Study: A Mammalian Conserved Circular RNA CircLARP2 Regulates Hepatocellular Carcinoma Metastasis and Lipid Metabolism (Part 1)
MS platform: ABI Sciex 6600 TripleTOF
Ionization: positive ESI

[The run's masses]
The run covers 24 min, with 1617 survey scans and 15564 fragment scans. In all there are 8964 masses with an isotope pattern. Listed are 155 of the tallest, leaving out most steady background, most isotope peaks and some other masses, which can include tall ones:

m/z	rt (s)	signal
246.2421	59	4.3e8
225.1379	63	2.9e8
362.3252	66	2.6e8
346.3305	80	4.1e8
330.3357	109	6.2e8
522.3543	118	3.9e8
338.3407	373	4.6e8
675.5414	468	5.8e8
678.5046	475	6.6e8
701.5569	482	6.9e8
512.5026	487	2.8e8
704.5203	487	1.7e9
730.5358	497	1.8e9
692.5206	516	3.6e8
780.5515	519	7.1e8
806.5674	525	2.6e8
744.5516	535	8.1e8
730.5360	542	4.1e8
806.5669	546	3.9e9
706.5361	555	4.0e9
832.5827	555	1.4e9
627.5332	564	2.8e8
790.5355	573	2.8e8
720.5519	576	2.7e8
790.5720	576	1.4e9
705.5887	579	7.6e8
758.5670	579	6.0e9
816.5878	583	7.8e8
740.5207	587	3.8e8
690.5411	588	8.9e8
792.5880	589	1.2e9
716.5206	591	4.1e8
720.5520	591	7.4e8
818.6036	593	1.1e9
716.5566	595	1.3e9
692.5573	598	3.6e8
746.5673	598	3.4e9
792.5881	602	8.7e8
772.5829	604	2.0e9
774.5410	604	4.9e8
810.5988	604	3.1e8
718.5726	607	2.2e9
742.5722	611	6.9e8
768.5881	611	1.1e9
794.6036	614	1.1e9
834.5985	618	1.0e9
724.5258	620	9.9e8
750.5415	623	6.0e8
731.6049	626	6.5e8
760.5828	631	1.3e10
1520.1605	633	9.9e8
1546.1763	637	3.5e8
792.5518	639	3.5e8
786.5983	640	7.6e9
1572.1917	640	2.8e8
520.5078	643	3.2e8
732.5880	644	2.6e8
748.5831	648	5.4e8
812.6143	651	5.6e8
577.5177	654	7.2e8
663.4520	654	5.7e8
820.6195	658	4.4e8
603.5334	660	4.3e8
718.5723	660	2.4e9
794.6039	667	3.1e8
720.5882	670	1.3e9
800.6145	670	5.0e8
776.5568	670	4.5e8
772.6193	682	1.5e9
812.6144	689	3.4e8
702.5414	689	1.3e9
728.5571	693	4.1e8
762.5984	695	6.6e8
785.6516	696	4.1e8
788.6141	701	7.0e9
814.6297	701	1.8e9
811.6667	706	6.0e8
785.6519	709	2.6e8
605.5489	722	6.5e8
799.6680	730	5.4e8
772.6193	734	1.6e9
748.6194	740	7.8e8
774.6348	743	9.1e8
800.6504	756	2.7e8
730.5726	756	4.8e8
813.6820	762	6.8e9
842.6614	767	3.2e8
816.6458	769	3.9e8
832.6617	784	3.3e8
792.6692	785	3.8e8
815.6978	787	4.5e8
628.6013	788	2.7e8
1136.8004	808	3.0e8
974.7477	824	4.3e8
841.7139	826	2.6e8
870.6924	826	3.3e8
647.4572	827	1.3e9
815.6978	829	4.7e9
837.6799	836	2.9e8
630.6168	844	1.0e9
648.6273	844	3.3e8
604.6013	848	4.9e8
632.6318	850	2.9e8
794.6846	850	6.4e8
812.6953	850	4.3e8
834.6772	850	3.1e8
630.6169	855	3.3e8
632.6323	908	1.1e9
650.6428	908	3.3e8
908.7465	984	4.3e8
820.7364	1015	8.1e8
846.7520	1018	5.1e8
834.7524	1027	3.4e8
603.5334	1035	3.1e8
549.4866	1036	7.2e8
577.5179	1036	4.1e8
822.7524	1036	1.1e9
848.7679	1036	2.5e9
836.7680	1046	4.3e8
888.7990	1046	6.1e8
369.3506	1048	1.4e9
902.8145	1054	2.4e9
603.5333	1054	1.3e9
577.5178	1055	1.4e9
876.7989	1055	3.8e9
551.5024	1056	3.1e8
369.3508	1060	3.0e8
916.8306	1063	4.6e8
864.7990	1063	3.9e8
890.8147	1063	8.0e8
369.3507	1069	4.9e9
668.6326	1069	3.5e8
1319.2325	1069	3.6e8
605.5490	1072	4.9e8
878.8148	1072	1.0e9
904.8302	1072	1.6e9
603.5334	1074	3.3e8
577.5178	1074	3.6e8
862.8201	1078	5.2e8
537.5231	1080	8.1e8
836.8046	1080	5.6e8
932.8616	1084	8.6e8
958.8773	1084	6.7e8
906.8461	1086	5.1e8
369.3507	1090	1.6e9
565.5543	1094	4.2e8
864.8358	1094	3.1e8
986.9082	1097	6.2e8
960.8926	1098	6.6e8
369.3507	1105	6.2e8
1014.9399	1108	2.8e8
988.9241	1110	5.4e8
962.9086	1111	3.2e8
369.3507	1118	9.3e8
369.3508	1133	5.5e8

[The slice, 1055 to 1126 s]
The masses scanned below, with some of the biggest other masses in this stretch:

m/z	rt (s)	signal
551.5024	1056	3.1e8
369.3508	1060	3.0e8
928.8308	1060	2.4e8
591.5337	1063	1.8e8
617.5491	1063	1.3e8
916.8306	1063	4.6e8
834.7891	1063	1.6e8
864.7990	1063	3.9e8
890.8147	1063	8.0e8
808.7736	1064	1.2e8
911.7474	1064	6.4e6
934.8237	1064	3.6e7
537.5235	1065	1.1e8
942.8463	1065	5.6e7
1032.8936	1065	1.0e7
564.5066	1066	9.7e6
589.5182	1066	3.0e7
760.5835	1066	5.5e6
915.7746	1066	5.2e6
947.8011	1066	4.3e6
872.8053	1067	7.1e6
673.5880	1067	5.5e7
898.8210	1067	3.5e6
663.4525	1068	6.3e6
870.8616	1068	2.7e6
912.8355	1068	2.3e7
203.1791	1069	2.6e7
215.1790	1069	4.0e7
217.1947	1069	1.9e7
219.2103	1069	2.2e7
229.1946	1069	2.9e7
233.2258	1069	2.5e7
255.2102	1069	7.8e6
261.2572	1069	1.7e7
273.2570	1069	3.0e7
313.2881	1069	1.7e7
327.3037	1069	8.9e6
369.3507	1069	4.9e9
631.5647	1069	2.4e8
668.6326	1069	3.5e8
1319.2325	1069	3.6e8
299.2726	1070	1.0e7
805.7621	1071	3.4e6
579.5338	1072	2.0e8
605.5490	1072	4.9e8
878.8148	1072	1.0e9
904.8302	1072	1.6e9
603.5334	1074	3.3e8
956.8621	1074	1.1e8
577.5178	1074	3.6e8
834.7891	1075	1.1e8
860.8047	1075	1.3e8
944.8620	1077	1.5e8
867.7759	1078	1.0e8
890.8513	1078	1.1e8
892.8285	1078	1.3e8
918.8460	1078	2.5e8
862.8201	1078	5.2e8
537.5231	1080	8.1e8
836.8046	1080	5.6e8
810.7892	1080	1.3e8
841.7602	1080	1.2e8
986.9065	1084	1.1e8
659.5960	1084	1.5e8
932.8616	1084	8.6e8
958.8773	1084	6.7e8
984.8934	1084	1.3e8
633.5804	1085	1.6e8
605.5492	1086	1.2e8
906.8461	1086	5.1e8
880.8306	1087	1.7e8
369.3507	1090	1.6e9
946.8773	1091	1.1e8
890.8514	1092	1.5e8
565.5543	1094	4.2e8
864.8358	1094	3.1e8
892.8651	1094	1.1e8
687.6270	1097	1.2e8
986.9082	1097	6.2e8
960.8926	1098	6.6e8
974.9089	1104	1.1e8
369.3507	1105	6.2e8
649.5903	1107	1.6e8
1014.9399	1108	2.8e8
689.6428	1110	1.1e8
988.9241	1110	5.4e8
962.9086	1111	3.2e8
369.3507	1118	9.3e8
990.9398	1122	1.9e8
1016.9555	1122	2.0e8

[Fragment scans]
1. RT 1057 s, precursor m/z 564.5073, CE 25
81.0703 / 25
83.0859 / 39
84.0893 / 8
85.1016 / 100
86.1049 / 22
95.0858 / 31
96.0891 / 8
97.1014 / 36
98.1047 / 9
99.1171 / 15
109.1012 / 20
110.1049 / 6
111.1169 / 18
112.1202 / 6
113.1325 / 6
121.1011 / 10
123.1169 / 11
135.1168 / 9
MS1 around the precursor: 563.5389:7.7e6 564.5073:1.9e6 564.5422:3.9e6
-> Ion formula probably C36H67O4+. The spectrum may be mixed.

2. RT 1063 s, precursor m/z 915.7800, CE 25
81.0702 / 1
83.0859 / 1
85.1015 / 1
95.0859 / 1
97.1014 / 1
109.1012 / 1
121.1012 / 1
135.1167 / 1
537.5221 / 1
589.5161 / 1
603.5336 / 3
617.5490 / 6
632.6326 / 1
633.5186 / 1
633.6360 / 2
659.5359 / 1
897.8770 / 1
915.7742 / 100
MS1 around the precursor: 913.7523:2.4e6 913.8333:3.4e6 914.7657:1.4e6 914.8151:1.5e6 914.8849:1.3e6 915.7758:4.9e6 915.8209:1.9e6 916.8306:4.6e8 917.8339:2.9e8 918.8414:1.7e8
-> Fragments with one fitting formula: 135.1167 C10H15+, 121.1012 C9H13+, 109.1012 C8H13+, 97.1014 C7H13+, 95.0859 C7H11+, 85.1015 C6H13+, 83.0859 C6H11+, 81.0702 C6H9+.

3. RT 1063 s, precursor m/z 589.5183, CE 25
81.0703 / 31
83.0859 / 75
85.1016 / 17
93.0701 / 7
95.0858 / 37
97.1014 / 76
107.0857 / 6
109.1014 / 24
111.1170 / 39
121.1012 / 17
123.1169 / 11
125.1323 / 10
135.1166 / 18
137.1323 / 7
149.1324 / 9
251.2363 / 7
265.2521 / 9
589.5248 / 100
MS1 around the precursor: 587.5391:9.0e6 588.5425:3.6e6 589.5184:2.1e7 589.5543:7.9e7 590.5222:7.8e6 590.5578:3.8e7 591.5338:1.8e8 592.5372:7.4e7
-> Candidate ion formulas, none certain: C38H69O4+, score 0.93. If C38H69O4+: fragment formulas: 265.2521 C18H33O+, 251.2363 C17H31O+, 149.1324 C11H17+, 137.1323 C10H17+, 135.1166 C10H15+, 125.1323 C9H17+, 123.1169 C9H15+, 121.1012 C9H13+, 111.1170 C8H15+, 109.1014 C8H13+, 107.0857 C8H11+, 97.1014 C7H13+, 95.0858 C7H11+, 93.0701 C7H9+, 85.1016 C6H13+, 83.0859 C6H11+, 81.0703 C6H9+. The spectrum may be mixed.

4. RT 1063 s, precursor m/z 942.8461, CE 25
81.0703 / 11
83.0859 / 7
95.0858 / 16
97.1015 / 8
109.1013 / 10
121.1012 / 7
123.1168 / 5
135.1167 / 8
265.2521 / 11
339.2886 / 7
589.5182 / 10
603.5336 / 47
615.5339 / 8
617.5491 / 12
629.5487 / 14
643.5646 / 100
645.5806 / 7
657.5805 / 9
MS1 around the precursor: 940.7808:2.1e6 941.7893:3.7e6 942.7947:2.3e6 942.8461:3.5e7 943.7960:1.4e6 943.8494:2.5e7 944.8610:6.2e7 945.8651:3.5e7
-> Lipid: TG 57:4 (C60H108O6, [M+NH4]+).
Peak assignments: 81.0703 C6H9+ | 83.0859 C6H11+ | 95.0858 C7H11+ | 97.1015 C7H13+ | 109.1013 C8H13+ | 121.1012 C9H13+ | 123.1168 C9H15+ | 135.1167 C10H15+ | 265.2521 C18H33O+ | 339.2886 C21H39O3+ | 589.5182 C38H69O4+ | 603.5336 C39H71O4+ | 615.5339 C40H71O4+ | 617.5491 C40H73O4+ | 643.5646 C42H75O4+ | 645.5806 C42H77O4+ | 657.5805 C43H77O4+

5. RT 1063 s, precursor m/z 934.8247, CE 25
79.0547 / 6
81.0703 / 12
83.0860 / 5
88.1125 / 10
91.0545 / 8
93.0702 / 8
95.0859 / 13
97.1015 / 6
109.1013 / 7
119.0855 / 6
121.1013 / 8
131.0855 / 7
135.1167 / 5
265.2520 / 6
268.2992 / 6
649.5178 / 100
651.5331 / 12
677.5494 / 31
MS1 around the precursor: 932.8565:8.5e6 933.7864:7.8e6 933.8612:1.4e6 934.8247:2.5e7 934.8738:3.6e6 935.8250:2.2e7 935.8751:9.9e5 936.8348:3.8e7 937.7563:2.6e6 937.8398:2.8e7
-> Fragments with one fitting formula: 135.1167 C10H15+, 131.0855 C10H11+, 121.1013 C9H13+, 119.0855 C9H11+, 109.1013 C8H13+, 97.1015 C7H13+, 95.0859 C7H11+, 93.0702 C7H9+, 91.0545 C7H7+, 88.1125 C5H14N+, 83.0860 C6H11+, 81.0703 C6H9+, 79.0547 C6H7+.

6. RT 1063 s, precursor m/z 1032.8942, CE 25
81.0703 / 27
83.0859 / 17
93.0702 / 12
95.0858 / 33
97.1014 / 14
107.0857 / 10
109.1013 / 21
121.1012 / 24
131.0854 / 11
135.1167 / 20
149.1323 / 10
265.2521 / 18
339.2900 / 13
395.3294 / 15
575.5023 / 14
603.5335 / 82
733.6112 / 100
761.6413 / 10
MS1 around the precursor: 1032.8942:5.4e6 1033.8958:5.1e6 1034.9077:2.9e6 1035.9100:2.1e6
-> Ion formula probably C67H118NO6+.
Peak assignments: 81.0703 C6H9+ | 83.0859 C6H11+ | 93.0702 C7H9+ | 95.0858 C7H11+ | 97.1014 C7H13+ | 107.0857 C8H11+ | 109.1013 C8H13+ | 121.1012 C9H13+ | 131.0854 C10H11+ | 135.1167 C10H15+ | 149.1323 C11H17+ | 265.2521 C18H33O+ | 339.2900 C21H39O3+ | 575.5023 C37H67O4+ | 603.5335 C39H71O4+ | 733.6112 C49H81O4+

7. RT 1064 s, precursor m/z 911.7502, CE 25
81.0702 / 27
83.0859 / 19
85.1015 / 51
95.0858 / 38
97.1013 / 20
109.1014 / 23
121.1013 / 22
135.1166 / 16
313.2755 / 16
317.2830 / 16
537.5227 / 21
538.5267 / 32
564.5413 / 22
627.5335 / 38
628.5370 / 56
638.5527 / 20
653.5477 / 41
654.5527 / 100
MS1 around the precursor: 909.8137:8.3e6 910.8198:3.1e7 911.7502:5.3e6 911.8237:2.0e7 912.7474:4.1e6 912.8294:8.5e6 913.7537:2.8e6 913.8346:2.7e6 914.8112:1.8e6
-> Fragments with one fitting formula: 135.1166 C10H15+, 121.1013 C9H13+, 109.1014 C8H13+, 97.1013 C7H13+, 95.0858 C7H11+, 85.1015 C6H13+, 83.0859 C6H11+, 81.0702 C6H9+. The spectrum may be mixed.

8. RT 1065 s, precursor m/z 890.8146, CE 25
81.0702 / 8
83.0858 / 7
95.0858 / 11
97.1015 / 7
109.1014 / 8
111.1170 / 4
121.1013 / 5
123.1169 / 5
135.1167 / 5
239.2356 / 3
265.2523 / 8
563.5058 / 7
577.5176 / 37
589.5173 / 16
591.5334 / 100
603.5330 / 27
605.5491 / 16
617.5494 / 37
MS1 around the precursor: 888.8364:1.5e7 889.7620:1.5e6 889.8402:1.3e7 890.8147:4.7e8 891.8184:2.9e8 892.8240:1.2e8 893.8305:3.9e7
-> Level 3: TG 53:2 | C56H104O6 | [M+NH4]+. Only the total of carbons and double bonds is known.
Peak assignments: 81.0702 C6H9+ | 83.0858 C6H11+ | 95.0858 C7H11+ | 97.1015 C7H13+ | 109.1014 C8H13+ | 121.1013 C9H13+ | 123.1169 C9H15+ | 135.1167 C10H15+ | 265.2523 C18H33O+ | 577.5176 C37H69O4+ | 591.5334 C38H71O4+ | 605.5491 C39H73O4+ | 617.5494 C40H73O4+

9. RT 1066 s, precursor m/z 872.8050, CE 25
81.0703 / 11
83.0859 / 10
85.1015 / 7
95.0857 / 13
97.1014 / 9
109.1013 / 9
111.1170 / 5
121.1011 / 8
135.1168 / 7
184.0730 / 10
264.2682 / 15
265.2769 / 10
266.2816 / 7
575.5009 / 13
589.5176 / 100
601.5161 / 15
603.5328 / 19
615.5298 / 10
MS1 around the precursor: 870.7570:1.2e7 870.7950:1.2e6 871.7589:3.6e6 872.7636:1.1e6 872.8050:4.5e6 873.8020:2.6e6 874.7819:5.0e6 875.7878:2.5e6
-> Ion formula probably C56H106NO5+.

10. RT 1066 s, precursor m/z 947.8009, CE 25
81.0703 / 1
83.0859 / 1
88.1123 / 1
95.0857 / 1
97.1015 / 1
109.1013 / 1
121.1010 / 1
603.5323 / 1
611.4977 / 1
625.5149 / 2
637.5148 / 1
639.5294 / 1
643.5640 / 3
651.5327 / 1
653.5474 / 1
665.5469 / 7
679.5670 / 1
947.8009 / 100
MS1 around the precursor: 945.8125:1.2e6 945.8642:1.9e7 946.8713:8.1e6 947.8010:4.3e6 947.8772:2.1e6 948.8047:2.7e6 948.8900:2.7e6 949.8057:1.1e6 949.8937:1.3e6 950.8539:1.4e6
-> Appears at about the same time as scan 4, and the two masses fit one molecule, C60H108O6, as [M+NH4]+ there and [M+Na]+ here. That would make the ion C60H108NaO6+.
Peak assignments: 81.0703 C6H9+ | 83.0859 C6H11+ | 95.0857 C7H11+ | 97.1015 C7H13+ | 109.1013 C8H13+ | 121.1010 C9H13+ | 603.5323 C37H72NaO4+ | 643.5640 C40H76NaO4+ | 651.5327 C41H72NaO4+ | 653.5474 C41H74NaO4+ | 665.5469 C42H74NaO4+ | 679.5670 C45H75O4+ | 947.8009 precursor

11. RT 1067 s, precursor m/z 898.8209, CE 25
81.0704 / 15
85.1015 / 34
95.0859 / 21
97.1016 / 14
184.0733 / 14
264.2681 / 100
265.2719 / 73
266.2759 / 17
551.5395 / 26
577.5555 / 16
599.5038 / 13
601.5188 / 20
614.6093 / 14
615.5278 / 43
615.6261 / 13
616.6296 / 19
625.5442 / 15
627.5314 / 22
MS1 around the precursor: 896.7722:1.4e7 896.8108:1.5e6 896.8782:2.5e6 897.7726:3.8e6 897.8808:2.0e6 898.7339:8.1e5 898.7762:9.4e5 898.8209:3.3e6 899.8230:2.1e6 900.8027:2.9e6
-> Fragments with one fitting formula: 97.1016 C7H13+, 95.0859 C7H11+, 85.1015 C6H13+, 81.0704 C6H9+.

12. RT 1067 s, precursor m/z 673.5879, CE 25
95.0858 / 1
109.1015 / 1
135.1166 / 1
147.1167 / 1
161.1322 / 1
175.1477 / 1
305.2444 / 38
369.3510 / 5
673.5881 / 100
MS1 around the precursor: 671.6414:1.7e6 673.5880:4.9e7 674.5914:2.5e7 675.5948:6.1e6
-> Ion C45H78NaO2+, likely [M+Na]+ of C45H78O2; structure open. Class: Steroids and steroid derivatives.
Peak assignments: 305.2444 C18H34NaO2+ | 369.3510 C27H45+ | 673.5881 precursor

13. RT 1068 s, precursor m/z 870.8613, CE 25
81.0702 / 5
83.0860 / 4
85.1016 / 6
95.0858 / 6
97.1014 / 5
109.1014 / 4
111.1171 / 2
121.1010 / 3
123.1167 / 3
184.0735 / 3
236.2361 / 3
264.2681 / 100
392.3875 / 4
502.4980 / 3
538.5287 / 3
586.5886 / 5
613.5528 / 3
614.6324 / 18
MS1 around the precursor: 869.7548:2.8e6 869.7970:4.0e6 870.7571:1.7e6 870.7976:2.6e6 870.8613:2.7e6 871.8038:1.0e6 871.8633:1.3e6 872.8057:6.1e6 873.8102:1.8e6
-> Ion C58H112NO3+, likely [M+H]+ of C58H111NO3; structure open.
Peak assignments: 81.0702 C6H9+ | 83.0860 C6H11+ | 85.1016 C6H13+ | 95.0858 C7H11+ | 97.1014 C7H13+ | 264.2681 C18H34N+

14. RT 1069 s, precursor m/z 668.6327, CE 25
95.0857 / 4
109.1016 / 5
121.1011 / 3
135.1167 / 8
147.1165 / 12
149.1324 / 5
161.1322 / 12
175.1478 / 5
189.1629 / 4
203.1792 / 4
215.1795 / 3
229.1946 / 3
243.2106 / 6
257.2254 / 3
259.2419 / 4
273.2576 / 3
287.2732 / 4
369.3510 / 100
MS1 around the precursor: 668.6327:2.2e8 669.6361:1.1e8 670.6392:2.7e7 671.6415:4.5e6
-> cholesteryl ester; CE 18:1; C45H78O2; [M+NH4]+. The chain is known only by its carbons and double bonds.
Peak assignments: 95.0857 C7H11+ | 109.1016 C8H13+ | 135.1167 C10H15+ | 147.1165 C11H15+ | 149.1324 C11H17+ | 161.1322 C12H17+ | 175.1478 C13H19+ | 203.1792 C15H23+ | 243.2106 C18H27+ | 259.2419 C19H31+ | 369.3510 C27H45+

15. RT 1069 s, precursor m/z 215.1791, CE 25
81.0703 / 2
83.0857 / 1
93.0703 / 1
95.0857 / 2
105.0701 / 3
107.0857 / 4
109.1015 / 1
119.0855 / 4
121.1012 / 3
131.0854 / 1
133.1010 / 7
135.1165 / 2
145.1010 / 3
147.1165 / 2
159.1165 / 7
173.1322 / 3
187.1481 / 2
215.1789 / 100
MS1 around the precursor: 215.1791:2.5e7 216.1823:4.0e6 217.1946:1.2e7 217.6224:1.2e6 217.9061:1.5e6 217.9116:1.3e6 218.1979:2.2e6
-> The ion is C16H23+.
Peak assignments: 81.0703 C6H9+ | 83.0857 C6H11+ | 93.0703 C7H9+ | 95.0857 C7H11+ | 105.0701 C8H9+ | 107.0857 C8H11+ | 109.1015 C8H13+ | 119.0855 C9H11+ | 121.1012 C9H13+ | 131.0854 C10H11+ | 133.1010 C10H13+ | 135.1165 C10H15+ | 145.1010 C11H13+ | 147.1165 C11H15+ | 159.1165 C12H15+ | 173.1322 C13H17+ | 187.1481 C14H19+ | 215.1789 precursor

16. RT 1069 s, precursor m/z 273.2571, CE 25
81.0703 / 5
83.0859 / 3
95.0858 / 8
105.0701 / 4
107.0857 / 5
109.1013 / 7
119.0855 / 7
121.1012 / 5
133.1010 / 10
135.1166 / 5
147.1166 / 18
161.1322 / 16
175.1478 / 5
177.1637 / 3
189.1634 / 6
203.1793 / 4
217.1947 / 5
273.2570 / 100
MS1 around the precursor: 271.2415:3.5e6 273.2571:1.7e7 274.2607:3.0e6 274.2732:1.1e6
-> The ion is C20H33+.
Peak assignments: 81.0703 C6H9+ | 83.0859 C6H11+ | 95.0858 C7H11+ | 105.0701 C8H9+ | 107.0857 C8H11+ | 109.1013 C8H13+ | 119.0855 C9H11+ | 121.1012 C9H13+ | 133.1010 C10H13+ | 135.1166 C10H15+ | 147.1166 C11H15+ | 161.1322 C12H17+ | 175.1478 C13H19+ | 177.1637 C13H21+ | 189.1634 C14H21+ | 203.1793 C15H23+ | 217.1947 C16H25+ | 273.2570 precursor

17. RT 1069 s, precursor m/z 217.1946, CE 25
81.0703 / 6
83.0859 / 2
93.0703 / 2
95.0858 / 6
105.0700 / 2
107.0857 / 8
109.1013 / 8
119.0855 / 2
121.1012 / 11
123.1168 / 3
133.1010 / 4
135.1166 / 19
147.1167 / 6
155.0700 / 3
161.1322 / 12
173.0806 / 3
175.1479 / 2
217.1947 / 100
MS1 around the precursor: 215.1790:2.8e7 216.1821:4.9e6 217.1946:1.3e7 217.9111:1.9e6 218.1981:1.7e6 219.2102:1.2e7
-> Appears at about the same time as scan 16, which has this ion among its fragments, so it may be a piece broken off in the ion source. Going by this scan only: The ion is C16H25+.
Peak assignments: 81.0703 C6H9+ | 83.0859 C6H11+ | 93.0703 C7H9+ | 95.0858 C7H11+ | 105.0700 C8H9+ | 107.0857 C8H11+ | 109.1013 C8H13+ | 119.0855 C9H11+ | 121.1012 C9H13+ | 123.1168 C9H15+ | 133.1010 C10H13+ | 135.1166 C10H15+ | 147.1167 C11H15+ | 161.1322 C12H17+ | 175.1479 C13H19+ | 217.1947 precursor

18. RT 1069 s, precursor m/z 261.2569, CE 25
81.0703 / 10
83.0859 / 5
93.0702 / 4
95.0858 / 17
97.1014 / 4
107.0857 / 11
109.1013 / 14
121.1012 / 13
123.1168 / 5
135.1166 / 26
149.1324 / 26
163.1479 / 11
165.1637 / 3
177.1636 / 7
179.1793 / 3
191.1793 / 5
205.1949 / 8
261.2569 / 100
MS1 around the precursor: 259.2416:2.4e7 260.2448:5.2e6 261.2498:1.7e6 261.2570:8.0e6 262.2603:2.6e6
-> The ion is C19H33+. Class: Unsaturated hydrocarbons.
Peak assignments: 81.0703 C6H9+ | 83.0859 C6H11+ | 93.0702 C7H9+ | 95.0858 C7H11+ | 97.1014 C7H13+ | 107.0857 C8H11+ | 109.1013 C8H13+ | 121.1012 C9H13+ | 123.1168 C9H15+ | 135.1166 C10H15+ | 149.1324 C11H17+ | 163.1479 C12H19+ | 165.1637 C12H21+ | 177.1636 C13H21+ | 179.1793 C13H23+ | 191.1793 C14H23+ | 205.1949 C15H25+ | 261.2569 precursor

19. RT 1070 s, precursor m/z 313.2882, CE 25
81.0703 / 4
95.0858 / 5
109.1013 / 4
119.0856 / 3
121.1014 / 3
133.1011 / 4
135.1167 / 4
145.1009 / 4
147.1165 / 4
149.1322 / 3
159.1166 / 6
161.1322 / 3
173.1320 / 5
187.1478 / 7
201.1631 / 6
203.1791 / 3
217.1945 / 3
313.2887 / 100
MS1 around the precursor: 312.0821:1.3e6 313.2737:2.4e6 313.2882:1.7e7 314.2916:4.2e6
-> The ion is C23H37+.
Peak assignments: 81.0703 C6H9+ | 95.0858 C7H11+ | 109.1013 C8H13+ | 119.0856 C9H11+ | 121.1014 C9H13+ | 133.1011 C10H13+ | 135.1167 C10H15+ | 145.1009 C11H13+ | 147.1165 C11H15+ | 149.1322 C11H17+ | 159.1166 C12H15+ | 161.1322 C12H17+ | 173.1320 C13H17+ | 187.1478 C14H19+ | 201.1631 C15H21+ | 203.1791 C15H23+ | 217.1945 C16H25+ | 313.2887 precursor

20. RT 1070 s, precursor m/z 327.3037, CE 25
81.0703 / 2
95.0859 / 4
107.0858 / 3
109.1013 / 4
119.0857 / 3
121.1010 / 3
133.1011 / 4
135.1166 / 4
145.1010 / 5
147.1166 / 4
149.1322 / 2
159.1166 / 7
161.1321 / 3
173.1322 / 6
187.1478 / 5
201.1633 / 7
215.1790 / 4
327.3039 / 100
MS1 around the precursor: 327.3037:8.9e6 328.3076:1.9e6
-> Ion formula probably C24H39+.
Peak assignments: 81.0703 C6H9+ | 95.0859 C7H11+ | 107.0858 C8H11+ | 109.1013 C8H13+ | 119.0857 C9H11+ | 121.1010 C9H13+ | 133.1011 C10H13+ | 135.1166 C10H15+ | 145.1010 C11H13+ | 147.1166 C11H15+ | 149.1322 C11H17+ | 159.1166 C12H15+ | 161.1321 C12H17+ | 173.1322 C13H17+ | 187.1478 C14H19+ | 201.1633 C15H21+ | 215.1790 C16H23+ | 327.3039 precursor

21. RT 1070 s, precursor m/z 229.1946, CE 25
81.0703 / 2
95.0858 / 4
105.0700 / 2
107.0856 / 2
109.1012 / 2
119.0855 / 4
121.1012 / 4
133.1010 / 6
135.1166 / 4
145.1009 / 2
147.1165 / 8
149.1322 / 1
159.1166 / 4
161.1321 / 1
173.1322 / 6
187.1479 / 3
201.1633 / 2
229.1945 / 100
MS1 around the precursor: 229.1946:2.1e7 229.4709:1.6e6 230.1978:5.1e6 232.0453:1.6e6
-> The ion is C17H25+.
Peak assignments: 81.0703 C6H9+ | 95.0858 C7H11+ | 105.0700 C8H9+ | 107.0856 C8H11+ | 109.1012 C8H13+ | 119.0855 C9H11+ | 121.1012 C9H13+ | 133.1010 C10H13+ | 135.1166 C10H15+ | 145.1009 C11H13+ | 147.1165 C11H15+ | 149.1322 C11H17+ | 159.1166 C12H15+ | 161.1321 C12H17+ | 173.1322 C13H17+ | 187.1479 C14H19+ | 201.1633 C15H21+ | 229.1945 precursor

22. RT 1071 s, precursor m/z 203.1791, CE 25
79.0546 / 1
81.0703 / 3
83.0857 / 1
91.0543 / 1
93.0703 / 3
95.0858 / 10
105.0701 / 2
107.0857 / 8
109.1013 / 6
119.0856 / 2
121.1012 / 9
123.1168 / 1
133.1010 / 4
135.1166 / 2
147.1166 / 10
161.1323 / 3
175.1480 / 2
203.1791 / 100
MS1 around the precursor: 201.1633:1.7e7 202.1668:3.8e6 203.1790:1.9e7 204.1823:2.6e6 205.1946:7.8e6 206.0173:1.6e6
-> Comes out with scan 16, whose fragments include this mass, so it may be a piece formed before the scan. Going by this scan only: The ion is C15H23+.
Peak assignments: 79.0546 C6H7+ | 81.0703 C6H9+ | 83.0857 C6H11+ | 91.0543 C7H7+ | 93.0703 C7H9+ | 95.0858 C7H11+ | 105.0701 C8H9+ | 107.0857 C8H11+ | 109.1013 C8H13+ | 119.0856 C9H11+ | 121.1012 C9H13+ | 123.1168 C9H15+ | 133.1010 C10H13+ | 135.1166 C10H15+ | 147.1166 C11H15+ | 161.1323 C12H17+ | 175.1480 C13H19+ | 203.1791 precursor

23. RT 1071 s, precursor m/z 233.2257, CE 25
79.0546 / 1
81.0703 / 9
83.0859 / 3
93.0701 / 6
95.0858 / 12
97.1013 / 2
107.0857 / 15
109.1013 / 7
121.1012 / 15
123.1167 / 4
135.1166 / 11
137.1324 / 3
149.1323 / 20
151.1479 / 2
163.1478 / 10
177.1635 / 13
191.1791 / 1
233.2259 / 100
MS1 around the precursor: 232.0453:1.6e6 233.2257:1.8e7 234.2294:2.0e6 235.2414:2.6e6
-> The ion is C17H29+.
Peak assignments: 79.0546 C6H7+ | 81.0703 C6H9+ | 83.0859 C6H11+ | 93.0701 C7H9+ | 95.0858 C7H11+ | 97.1013 C7H13+ | 107.0857 C8H11+ | 109.1013 C8H13+ | 121.1012 C9H13+ | 123.1167 C9H15+ | 135.1166 C10H15+ | 137.1324 C10H17+ | 149.1323 C11H17+ | 151.1479 C11H19+ | 163.1478 C12H19+ | 177.1635 C13H21+ | 191.1791 C14H23+ | 233.2259 precursor

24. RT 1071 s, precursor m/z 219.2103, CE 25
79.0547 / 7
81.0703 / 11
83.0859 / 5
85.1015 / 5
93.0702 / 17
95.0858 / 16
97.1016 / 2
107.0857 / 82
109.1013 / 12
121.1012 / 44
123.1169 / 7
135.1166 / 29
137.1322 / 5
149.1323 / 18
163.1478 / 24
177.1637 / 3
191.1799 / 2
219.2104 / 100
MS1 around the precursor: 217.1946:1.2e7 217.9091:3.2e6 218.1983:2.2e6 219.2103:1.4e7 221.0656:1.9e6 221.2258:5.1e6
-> The ion is C16H27+.
Peak assignments: 79.0547 C6H7+ | 81.0703 C6H9+ | 83.0859 C6H11+ | 85.1015 C6H13+ | 93.0702 C7H9+ | 95.0858 C7H11+ | 107.0857 C8H11+ | 109.1013 C8H13+ | 121.1012 C9H13+ | 123.1169 C9H15+ | 135.1166 C10H15+ | 137.1322 C10H17+ | 149.1323 C11H17+ | 163.1478 C12H19+ | 219.2104 precursor

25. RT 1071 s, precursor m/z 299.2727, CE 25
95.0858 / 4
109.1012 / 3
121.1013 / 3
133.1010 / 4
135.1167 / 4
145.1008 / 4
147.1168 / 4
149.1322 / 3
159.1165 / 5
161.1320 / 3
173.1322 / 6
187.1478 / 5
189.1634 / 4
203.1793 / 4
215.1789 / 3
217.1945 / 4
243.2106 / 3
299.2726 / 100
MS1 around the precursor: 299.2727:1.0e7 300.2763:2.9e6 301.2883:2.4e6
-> The ion is C22H35+.
Peak assignments: 95.0858 C7H11+ | 109.1012 C8H13+ | 121.1013 C9H13+ | 133.1010 C10H13+ | 135.1167 C10H15+ | 145.1008 C11H13+ | 147.1168 C11H15+ | 149.1322 C11H17+ | 159.1165 C12H15+ | 161.1320 C12H17+ | 173.1322 C13H17+ | 187.1478 C14H19+ | 189.1634 C14H21+ | 203.1793 C15H23+ | 215.1789 C16H23+ | 217.1945 C16H25+ | 243.2106 C18H27+ | 299.2726 precursor

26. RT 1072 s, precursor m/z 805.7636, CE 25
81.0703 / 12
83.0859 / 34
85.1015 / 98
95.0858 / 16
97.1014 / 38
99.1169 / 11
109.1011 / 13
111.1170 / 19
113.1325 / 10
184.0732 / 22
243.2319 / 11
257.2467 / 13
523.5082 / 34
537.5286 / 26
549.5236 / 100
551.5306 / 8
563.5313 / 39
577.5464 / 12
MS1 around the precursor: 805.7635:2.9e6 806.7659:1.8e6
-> Ion formula probably C52H101O5+.
Peak assignments: 81.0703 C6H9+ | 83.0859 C6H11+ | 85.1015 C6H13+ | 95.0858 C7H11+ | 97.1014 C7H13+ | 99.1169 C7H15+ | 109.1011 C8H13+ | 111.1170 C8H15+ | 113.1325 C8H17+ | 243.2319 C15H31O2+ | 257.2467 C16H33O2+ | 523.5082 C34H67O3+ | 549.5236 C36H69O3+

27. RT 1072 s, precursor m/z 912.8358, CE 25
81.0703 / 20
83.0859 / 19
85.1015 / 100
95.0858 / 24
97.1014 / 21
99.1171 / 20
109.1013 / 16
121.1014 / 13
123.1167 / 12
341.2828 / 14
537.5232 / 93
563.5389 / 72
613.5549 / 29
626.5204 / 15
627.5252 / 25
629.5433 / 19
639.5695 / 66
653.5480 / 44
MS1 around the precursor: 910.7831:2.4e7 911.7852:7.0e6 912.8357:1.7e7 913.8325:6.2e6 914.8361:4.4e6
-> Ion C59H110NO5+, likely [M+NH4]+ of C59H106O5; structure open. Class: Glycerolipids.
Peak assignments: 81.0703 C6H9+ | 83.0859 C6H11+ | 85.1015 C6H13+ | 95.0858 C7H11+ | 97.1014 C7H13+ | 99.1171 C7H15+ | 109.1013 C8H13+ | 121.1014 C9H13+ | 123.1167 C9H15+ | 537.5232 C35H69O3+ | 563.5389 C37H71O3+ | 613.5549 C41H73O3+

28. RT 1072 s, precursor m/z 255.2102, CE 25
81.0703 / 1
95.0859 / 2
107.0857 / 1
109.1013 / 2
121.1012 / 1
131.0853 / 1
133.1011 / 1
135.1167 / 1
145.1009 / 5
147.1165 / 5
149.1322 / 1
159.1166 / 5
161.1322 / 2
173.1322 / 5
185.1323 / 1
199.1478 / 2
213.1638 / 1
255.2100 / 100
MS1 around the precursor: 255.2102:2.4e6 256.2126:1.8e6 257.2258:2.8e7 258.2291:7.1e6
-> Mass differences fit C3H6 to 213.1638, C4H8 to 199.1478. Fragments with one fitting formula: 173.1322 C13H17+, 161.1322 C12H17+, 159.1166 C12H15+, 149.1322 C11H17+, 147.1165 C11H15+, 145.1009 C11H13+, 135.1167 C10H15+, 133.1011 C10H13+, 131.0853 C10H11+, 121.1012 C9H13+, 109.1013 C8H13+, 107.0857 C8H11+, 95.0859 C7H11+, 81.0703 C6H9+.

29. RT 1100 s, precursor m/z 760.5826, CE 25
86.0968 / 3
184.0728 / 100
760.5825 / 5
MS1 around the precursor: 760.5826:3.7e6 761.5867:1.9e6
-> Ion C42H83NO8P+, likely [M+H]+ of C42H82NO8P; structure open. Class: Glycerophospholipids.
Peak assignments: 184.0728 C5H15NO4P+ | 760.5825 precursor

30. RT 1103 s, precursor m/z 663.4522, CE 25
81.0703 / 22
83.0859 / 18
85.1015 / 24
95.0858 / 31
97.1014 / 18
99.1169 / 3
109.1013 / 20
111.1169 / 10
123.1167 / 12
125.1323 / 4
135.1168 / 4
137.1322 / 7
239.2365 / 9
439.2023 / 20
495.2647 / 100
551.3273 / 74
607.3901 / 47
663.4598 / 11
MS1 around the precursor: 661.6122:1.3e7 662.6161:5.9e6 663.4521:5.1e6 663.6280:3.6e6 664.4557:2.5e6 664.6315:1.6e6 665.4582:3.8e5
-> Tentatively Tris(2,4-di-tert-butylphenyl)phosphate, CC(C)(C)c1ccc(OP(=O)(Oc2ccc(C(C)(C)C)cc2C(C)(C)C)Oc2ccc(C(C)(C)C)cc2C(C)(C)C)c(C(C)(C)C)c1 or a related isomer (C42H63O4P, [M+H]+).
Ranked candidates for C42H63O4P [M+H]+: Tris(2,4-di-tert-butylphenyl)phosphate, CC(C)(C)c1ccc(OP(=O)(Oc2ccc(C(C)(C)C)cc2C(C)(C)C)Oc2ccc(C(C)(C)C)cc2C(C)(C)C)c(C(C)(C)C)c1 (46%) | tris(3,5-ditert-butylphenyl) phosphate, CC(C)(C)c1cc(OP(=O)(Oc2cc(C(C)(C)C)cc(C(C)(C)C)c2)Oc2cc(C(C)(C)C)cc(C(C)(C)C)c2)cc(C(C)(C)C)c1 (4%) | none of these (50%)
Peak assignments: 81.0703 C6H9+ | 83.0859 C6H11+ | 85.1015 C6H13+ | 95.0858 C7H11+ | 97.1014 C7H13+ | 109.1013 C8H13+ | 111.1169 C8H15+ | 123.1167 C9H15+ | 125.1323 C9H17+ | 137.1322 C10H17+ | 239.2365 C16H31O+ | 439.2023 C26H32O4P+ | 495.2647 C30H40O4P+ | 551.3273 C34H48O4P+ | 607.3901 C38H56O4P+ | 663.4598 precursor

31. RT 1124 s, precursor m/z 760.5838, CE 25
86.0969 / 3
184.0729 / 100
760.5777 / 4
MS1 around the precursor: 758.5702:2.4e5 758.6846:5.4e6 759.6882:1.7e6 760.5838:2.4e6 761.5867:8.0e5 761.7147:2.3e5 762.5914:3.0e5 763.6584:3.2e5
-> Ion C42H83NO8P+, likely [M+H]+ of C42H82NO8P; structure open.
Peak assignments: 184.0729 C5H15NO4P+ | 760.5777 precursor

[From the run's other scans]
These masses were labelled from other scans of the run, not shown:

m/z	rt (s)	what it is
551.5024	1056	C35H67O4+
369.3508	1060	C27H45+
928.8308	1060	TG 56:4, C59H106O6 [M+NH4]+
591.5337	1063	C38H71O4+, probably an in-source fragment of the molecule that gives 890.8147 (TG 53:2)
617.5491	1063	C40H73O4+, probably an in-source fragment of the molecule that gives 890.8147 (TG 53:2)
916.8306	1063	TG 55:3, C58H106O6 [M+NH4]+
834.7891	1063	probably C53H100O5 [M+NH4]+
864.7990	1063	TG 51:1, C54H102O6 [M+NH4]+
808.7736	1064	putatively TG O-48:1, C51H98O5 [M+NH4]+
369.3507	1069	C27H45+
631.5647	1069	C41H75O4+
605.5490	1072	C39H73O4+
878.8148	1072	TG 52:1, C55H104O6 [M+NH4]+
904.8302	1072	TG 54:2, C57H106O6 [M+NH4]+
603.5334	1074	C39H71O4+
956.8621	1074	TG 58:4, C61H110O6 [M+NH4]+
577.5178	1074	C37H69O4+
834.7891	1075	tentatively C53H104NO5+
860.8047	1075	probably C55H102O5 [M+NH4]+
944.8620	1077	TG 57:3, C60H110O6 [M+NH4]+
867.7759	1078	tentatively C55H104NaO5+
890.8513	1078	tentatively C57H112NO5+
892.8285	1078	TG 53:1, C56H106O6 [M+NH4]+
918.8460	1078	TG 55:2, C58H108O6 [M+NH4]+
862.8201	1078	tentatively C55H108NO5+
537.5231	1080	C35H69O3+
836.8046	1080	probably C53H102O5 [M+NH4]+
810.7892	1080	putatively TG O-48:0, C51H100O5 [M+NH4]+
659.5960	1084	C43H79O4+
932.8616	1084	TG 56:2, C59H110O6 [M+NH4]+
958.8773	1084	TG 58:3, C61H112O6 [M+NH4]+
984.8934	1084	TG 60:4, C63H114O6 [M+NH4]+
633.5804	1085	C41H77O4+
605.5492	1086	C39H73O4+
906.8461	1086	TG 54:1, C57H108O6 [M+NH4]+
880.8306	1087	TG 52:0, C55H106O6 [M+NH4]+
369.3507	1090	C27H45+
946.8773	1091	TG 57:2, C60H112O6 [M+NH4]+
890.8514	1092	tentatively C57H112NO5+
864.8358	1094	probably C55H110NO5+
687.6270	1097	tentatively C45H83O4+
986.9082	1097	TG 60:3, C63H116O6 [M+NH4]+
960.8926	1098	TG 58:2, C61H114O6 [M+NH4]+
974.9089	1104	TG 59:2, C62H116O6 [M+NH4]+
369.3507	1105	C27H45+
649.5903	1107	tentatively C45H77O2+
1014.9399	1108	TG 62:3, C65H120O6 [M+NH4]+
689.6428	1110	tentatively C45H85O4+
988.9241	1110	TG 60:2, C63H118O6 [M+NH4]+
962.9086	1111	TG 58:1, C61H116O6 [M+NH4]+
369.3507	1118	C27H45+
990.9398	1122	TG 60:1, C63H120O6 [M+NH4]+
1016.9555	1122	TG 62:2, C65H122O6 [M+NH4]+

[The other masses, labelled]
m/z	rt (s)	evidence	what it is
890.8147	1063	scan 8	TG 53:2, C56H104O6 [M+NH4]+
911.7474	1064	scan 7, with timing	probably [M+K]+ of the molecule that gives 890.8147 (TG 53:2)
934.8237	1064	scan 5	not assigned
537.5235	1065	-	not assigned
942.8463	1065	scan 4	TG 57:4, C60H108O6 [M+NH4]+
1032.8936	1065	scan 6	tentatively C67H118NO6+
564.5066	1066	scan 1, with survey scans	probably an isotope peak of 563.5036
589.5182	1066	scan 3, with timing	probably an in-source fragment of the molecule that gives 942.8463 (TG 57:4)
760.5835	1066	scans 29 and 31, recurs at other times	probably C42H82NO8P [M+H]+ (perhaps background, or a peak's tail)
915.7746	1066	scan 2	not assigned
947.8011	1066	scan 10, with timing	probably [M+Na]+ of the molecule that gives 942.8463 (TG 57:4)
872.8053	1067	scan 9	tentatively C56H106NO5+
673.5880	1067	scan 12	probably C45H78O2 [M+Na]+
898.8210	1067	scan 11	not assigned
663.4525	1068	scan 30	tentatively Tris(2,4-di-tert-butylphenyl)phosphate or an isomer, C42H63O4P [M+H]+, usually a lab contaminant
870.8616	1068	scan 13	probably C58H111NO3 [M+H]+
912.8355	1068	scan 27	probably C59H106O5 [M+NH4]+
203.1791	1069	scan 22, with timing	C15H23+, probably an in-source fragment of the molecule that gives 273.2570 (C20H33+)
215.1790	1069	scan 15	C16H23+
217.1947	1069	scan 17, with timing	C16H25+, probably an in-source fragment of the molecule that gives 273.2570 (C20H33+)
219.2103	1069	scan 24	C16H27+
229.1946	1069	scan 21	C17H25+
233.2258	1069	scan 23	C17H29+
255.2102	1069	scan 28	not assigned
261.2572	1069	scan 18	C19H33+
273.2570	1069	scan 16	C20H33+
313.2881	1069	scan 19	C23H37+
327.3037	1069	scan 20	tentatively C24H39+
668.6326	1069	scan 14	CE 18:1, C45H78O2 [M+NH4]+
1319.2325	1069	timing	probably [2M+NH4]+ of the molecule that gives 668.6326 (CE 18:1)
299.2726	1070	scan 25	C22H35+
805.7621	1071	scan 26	tentatively C52H101O5+
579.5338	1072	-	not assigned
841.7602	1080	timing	probably [M+Na]+ of the molecule that gives 836.8046 (C53H102O5)
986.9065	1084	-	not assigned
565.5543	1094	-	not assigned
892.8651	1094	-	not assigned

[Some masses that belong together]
- At 1063 s, 4 masses probably come from one molecule, TG 53:2 (C56H104O6): 890.8147 [M+NH4]+, 911.7474 [M+K]+, 591.5337 fragment and 617.5491 fragment.
- At 1065 s, 3 masses probably come from one molecule, TG 57:4 (C60H108O6): 942.8463 [M+NH4]+, 947.8011 [M+Na]+ and 589.5182 fragment.
- At 1069 s, 2 masses probably come from one molecule, CE 18:1 (C45H78O2): 668.6326 [M+NH4]+ and 1319.2325 [2M+NH4]+.
- At 1080 s, 2 masses probably come from one molecule, C53H102O5: 836.8046 [M+NH4]+ and 841.7602 [M+Na]+.